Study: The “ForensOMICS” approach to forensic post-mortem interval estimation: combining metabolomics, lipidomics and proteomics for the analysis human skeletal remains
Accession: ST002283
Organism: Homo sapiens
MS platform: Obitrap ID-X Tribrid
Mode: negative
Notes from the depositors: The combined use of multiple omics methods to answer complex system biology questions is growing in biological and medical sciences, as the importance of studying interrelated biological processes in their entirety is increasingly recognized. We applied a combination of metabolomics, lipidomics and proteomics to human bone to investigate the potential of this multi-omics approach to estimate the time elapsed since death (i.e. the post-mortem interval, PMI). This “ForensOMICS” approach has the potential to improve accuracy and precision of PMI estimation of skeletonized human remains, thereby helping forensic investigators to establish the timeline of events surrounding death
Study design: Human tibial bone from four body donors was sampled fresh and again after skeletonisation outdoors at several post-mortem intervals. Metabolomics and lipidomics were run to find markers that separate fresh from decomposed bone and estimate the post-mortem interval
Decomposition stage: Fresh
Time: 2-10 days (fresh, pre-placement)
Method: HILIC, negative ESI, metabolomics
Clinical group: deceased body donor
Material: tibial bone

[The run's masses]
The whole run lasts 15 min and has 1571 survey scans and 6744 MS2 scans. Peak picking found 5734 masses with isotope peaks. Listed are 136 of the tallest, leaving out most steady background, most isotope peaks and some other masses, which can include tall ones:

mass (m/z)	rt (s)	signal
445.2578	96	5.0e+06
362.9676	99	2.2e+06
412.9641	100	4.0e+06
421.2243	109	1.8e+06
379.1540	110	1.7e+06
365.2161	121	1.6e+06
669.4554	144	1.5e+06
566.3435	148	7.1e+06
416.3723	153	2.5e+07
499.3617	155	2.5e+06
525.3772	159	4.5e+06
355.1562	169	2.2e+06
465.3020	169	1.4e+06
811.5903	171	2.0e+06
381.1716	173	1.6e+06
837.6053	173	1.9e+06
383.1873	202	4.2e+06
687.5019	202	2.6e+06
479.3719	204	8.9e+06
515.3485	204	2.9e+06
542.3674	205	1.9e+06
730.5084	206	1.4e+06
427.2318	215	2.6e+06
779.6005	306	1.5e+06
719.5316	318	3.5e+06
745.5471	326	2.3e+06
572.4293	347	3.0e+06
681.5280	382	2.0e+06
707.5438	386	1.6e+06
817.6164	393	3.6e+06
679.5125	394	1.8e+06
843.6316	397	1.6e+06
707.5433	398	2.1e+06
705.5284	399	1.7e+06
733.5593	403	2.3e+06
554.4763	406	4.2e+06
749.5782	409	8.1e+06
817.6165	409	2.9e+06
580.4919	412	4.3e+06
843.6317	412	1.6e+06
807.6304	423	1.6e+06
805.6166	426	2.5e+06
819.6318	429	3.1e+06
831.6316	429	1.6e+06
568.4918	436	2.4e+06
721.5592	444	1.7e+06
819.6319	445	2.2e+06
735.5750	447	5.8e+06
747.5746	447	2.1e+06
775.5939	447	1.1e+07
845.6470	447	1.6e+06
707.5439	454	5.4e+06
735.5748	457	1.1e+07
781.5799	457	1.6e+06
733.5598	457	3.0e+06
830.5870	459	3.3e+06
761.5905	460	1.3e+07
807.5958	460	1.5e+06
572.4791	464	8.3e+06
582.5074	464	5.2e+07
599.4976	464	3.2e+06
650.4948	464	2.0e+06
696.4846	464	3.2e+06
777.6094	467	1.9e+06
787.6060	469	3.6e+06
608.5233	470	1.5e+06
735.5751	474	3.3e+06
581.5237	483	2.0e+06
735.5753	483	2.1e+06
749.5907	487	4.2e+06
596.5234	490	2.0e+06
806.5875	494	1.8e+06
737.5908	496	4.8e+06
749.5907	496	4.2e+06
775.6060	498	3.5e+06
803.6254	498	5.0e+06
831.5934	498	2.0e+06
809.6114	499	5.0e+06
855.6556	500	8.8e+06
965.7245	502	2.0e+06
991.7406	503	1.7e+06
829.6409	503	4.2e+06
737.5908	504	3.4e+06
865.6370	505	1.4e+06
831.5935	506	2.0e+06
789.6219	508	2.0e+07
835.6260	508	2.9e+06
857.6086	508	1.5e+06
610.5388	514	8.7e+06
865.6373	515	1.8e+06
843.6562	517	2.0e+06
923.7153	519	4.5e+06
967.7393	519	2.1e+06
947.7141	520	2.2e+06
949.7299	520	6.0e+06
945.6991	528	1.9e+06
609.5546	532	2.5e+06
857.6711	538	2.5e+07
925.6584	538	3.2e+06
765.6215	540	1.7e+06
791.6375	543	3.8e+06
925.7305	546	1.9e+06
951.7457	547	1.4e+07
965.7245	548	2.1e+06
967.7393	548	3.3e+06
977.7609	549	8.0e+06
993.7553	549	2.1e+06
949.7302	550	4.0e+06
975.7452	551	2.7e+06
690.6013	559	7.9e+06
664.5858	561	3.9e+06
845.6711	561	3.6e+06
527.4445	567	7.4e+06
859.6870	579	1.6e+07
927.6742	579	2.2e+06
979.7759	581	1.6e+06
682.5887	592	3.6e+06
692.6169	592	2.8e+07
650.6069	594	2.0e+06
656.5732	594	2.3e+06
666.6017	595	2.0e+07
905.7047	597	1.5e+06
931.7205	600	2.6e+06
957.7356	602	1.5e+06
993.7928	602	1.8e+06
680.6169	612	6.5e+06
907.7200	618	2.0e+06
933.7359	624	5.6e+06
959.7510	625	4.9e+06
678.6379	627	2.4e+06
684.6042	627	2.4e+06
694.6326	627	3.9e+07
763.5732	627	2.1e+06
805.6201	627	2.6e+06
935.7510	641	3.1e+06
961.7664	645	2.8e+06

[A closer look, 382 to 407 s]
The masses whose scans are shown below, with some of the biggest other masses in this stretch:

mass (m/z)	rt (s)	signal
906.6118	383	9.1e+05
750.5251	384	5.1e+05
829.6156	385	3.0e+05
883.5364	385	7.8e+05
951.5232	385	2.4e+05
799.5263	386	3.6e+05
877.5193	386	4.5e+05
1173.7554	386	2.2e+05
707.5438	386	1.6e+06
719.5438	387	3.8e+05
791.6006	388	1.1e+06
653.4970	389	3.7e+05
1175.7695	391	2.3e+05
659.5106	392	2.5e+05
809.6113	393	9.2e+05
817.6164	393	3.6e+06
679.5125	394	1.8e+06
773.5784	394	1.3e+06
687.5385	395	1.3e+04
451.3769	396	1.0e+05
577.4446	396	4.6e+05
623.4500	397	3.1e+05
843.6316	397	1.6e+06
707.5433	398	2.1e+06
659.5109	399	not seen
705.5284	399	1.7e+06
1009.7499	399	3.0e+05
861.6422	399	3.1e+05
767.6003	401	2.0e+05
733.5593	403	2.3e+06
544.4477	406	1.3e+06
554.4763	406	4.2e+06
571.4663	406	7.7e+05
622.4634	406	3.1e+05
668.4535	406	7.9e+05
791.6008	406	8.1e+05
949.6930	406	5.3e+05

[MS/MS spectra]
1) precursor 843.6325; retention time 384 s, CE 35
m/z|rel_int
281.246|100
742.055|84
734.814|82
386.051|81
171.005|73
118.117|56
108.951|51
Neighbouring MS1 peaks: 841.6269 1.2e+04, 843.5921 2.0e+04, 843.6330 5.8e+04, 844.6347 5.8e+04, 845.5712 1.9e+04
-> Tentative composition C51H87O9-. A better scan would help confirm this. Some main peaks are unassigned, so the spectrum may be mixed.

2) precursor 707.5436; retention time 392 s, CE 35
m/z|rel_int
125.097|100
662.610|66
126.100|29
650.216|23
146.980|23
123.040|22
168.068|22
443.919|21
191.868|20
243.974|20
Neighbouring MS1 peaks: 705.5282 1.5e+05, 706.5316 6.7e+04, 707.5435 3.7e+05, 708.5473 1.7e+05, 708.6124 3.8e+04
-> Composition C42H75O8-; not identified further. A better scan would help confirm this. Some main peaks are unassigned, so the spectrum may be mixed.

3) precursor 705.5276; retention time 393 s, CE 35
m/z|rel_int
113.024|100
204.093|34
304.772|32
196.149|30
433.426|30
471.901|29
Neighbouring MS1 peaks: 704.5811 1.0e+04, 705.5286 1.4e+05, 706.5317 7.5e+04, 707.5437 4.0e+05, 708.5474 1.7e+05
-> Tentative composition C42H73O8-.
Peak assignments: 113.024 = C5H5O3-

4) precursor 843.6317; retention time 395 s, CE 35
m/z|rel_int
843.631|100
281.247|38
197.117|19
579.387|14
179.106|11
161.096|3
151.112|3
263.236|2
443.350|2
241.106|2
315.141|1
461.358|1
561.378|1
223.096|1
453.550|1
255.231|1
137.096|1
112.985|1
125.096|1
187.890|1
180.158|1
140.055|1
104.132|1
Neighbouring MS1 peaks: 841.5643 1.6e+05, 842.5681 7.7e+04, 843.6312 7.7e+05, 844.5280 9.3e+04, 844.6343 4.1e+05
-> Tentative composition C51H87O9-.
Peak assignments: 151.112 = C10H15O-; 161.096 = C11H13O-; 179.106 = C11H15O2-; 197.117 = C11H17O3-; 263.236 = C18H31O-; 281.247 = C18H33O2-; 443.350 = C29H47O3-; 579.387 = C33H55O8-; 843.631 = C51H87O9- (precursor)

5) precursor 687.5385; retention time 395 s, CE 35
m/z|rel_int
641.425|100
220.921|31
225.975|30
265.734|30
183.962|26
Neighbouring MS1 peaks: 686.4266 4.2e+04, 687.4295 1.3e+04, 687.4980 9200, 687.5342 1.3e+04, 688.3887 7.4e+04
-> Reads as inorganic or metal-containing ion. Confidence 0.65. The spectrum may be mixed.

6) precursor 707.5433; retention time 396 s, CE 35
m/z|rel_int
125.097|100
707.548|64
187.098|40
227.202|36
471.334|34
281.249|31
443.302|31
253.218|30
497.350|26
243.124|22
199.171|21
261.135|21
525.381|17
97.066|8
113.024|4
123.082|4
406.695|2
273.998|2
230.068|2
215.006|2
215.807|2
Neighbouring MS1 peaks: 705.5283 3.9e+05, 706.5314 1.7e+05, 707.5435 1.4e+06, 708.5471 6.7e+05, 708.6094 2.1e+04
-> Tentative composition C42H75O8-.
Peak assignments: 97.066 = C6H9O-; 113.024 = C5H5O3-; 123.082 = C8H11O-; 125.097 = C8H13O-; 187.098 = C9H15O4-; 199.171 = C12H23O2-; 227.202 = C14H27O2-; 243.124 = C12H19O5-; 253.218 = C16H29O2-; 261.135 = C12H21O6-; 281.249 = C18H33O2-; 443.302 = C24H43O7-; 471.334 = C26H47O7-; 497.350 = C28H49O7-; 525.381 = C30H53O7- (loss of C12H22O); 707.548 = C42H75O8- (precursor)

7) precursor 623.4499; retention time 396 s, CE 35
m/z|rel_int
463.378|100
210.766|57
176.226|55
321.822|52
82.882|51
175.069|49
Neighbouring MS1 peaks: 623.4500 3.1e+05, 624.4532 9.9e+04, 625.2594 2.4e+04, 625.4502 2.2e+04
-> Composition C34H62F3O6-; not identified further. Another ion of the same compound would help confirm this. Some main peaks are unassigned, so the spectrum may be mixed.

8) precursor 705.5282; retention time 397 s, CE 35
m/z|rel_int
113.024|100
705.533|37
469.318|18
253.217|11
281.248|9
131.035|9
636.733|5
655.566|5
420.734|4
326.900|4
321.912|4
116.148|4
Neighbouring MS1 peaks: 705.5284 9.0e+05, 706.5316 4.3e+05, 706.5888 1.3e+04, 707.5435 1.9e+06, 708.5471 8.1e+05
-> Tentative composition C42H73O8-. Confidence 0.64.
Peak assignments: 113.024 = C5H5O3-; 131.035 = C5H7O4-; 253.217 = C16H29O2-; 281.248 = C18H33O2-; 469.318 = C26H45O7-; 705.533 = C42H73O8- (precursor)

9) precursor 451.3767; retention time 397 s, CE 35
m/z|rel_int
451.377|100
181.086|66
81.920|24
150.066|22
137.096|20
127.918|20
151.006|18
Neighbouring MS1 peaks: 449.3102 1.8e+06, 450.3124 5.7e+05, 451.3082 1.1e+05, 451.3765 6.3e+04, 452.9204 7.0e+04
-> Tentative composition C28H51O4-. A better scan would help confirm this. Confidence 0.76. The spectrum may be mixed.
Peak assignments: 137.096 = C9H13O-; 181.086 = C10H13O3-; 451.377 = C28H51O4- (precursor)

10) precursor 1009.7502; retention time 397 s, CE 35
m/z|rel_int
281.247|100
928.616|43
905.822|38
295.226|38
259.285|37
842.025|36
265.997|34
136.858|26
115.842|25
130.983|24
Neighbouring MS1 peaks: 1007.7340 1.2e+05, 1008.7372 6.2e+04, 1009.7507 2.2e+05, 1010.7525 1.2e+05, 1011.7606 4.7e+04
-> Tentative composition C65H101O8-.

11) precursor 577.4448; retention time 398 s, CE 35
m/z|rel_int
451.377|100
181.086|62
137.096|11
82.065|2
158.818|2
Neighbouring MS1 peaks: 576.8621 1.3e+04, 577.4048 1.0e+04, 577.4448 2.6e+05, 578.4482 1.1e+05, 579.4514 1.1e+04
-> Tentative formulas, best first: C35H61O6- 0.78. The first would be C35H62O6 as [M-H]-. If C35H61O6-: assigned ions: 451.377 C28H51O4-, 181.086 C10H13O3-, 137.096 C9H13O-. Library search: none.

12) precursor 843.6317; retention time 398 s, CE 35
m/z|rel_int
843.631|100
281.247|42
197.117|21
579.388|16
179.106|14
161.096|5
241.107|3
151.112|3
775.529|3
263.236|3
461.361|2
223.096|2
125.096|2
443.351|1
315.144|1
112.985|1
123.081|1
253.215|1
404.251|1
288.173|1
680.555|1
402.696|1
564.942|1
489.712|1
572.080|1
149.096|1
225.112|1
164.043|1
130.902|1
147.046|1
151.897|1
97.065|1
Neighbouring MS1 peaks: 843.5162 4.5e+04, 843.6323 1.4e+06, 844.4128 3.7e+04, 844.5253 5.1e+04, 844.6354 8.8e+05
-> Tentative composition C51H87O9-.
Peak assignments: 151.112 = C10H15O-; 161.096 = C11H13O-; 179.106 = C11H15O2-; 197.117 = C11H17O3-; 223.096 = C12H15O4-; 241.107 = C12H17O5-; 263.236 = C18H31O-; 281.247 = C18H33O2-; 461.361 = C29H49O4-; 579.388 = C33H55O8-; 843.631 = C51H87O9- (precursor)

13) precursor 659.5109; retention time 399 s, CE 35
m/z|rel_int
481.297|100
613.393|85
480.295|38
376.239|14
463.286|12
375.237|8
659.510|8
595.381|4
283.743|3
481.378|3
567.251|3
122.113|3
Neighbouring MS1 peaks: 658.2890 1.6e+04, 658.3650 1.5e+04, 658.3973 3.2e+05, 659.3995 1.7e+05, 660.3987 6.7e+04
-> Tentative composition C36H72N2O6P-. Some main peaks are unassigned, so the spectrum may be mixed.

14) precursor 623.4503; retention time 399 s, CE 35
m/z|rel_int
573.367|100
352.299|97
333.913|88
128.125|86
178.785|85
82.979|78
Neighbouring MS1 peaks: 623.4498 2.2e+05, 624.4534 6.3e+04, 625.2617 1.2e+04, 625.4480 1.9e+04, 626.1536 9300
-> Composition C34H62F3O6-; not identified further. Another ion of the same compound would help confirm this. Some main peaks are unassigned, so the spectrum may be mixed.

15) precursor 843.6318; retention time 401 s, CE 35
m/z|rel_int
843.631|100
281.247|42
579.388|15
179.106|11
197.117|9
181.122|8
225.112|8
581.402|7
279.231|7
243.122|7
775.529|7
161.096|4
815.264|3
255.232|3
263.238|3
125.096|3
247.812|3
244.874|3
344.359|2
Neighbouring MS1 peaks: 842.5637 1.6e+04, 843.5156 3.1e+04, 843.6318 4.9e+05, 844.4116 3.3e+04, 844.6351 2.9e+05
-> Tentative composition C51H87O9-.
Peak assignments: 125.096 = C8H13O-; 161.096 = C11H13O-; 179.106 = C11H15O2-; 181.122 = C11H17O2-; 197.117 = C11H17O3-; 225.112 = C12H17O4-; 243.122 = C12H19O5-; 255.232 = C16H31O2-; 263.238 = C18H31O-; 279.231 = C18H31O2-; 281.247 = C18H33O2-; 579.388 = C33H55O8-; 581.402 = C33H57O8-; 843.631 = C51H87O9- (precursor)

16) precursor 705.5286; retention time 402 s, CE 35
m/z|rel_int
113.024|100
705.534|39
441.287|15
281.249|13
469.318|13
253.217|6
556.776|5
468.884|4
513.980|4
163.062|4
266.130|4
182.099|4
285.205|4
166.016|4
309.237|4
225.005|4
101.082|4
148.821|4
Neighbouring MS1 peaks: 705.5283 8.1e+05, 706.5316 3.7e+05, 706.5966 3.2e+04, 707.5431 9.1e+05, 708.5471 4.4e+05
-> Tentative composition C42H73O8-. Confidence 0.64.
Peak assignments: 113.024 = C5H5O3-; 253.217 = C16H29O2-; 281.249 = C18H33O2-; 285.205 = C16H29O4-; 441.287 = C24H41O7-; 469.318 = C26H45O7-; 705.534 = C42H73O8- (precursor)

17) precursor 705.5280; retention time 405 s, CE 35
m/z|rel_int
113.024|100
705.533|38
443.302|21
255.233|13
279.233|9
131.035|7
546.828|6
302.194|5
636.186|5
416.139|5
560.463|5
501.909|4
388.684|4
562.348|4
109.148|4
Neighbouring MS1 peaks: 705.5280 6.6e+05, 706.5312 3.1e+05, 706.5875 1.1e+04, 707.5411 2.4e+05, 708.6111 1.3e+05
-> Tentative composition C42H73O8-.
Peak assignments: 113.024 = C5H5O3-; 131.035 = C5H7O4-; 255.233 = C16H31O2-; 279.233 = C18H31O2-; 443.302 = C24H43O7-; 705.533 = C42H73O8- (precursor)

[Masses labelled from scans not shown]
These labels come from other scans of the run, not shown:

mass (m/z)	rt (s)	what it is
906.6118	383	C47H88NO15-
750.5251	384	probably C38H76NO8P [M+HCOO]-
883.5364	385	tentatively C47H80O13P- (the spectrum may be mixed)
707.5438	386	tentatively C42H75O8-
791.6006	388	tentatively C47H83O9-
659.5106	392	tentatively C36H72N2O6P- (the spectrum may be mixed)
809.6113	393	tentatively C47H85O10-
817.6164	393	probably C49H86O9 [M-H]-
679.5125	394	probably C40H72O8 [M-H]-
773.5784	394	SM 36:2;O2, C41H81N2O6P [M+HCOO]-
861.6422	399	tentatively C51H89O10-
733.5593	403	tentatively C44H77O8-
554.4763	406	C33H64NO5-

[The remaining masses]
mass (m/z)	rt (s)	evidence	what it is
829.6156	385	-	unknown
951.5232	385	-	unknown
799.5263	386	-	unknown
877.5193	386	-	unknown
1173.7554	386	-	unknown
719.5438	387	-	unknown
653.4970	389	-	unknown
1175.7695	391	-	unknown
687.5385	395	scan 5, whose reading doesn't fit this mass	unknown
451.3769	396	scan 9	tentatively C28H51O4- (the spectrum may be mixed)
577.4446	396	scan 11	unknown
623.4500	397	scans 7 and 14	probably C34H62F3O6- (the spectrum may be mixed)
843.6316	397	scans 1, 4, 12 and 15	tentatively C51H87O9- (the spectrum may be mixed)
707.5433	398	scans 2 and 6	probably C42H75O8- (the spectrum may be mixed)
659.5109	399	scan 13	tentatively C36H72N2O6P- (the spectrum may be mixed) (not in the survey scan, so doubtful)
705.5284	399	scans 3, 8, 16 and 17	tentatively C42H73O8-
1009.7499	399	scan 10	tentatively C65H101O8-
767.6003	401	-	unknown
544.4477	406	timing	probably [M+Cl]- of the molecule that gives 554.4763 (C32H63NO3)
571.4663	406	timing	probably [M+NO3]- of the molecule that gives 554.4763 (C32H63NO3)
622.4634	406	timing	probably [M+HCOO+HCOONa]- of the molecule that gives 554.4763 (C32H63NO3)
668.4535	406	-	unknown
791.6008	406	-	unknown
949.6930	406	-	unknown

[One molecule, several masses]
- At 406 s, 4 masses probably come from one molecule, C32H63NO3: 554.4763 [M+HCOO]-, 544.4477 [M+Cl]-, 571.4663 [M+NO3]- and 622.4634 [M+HCOO+HCOONa]-.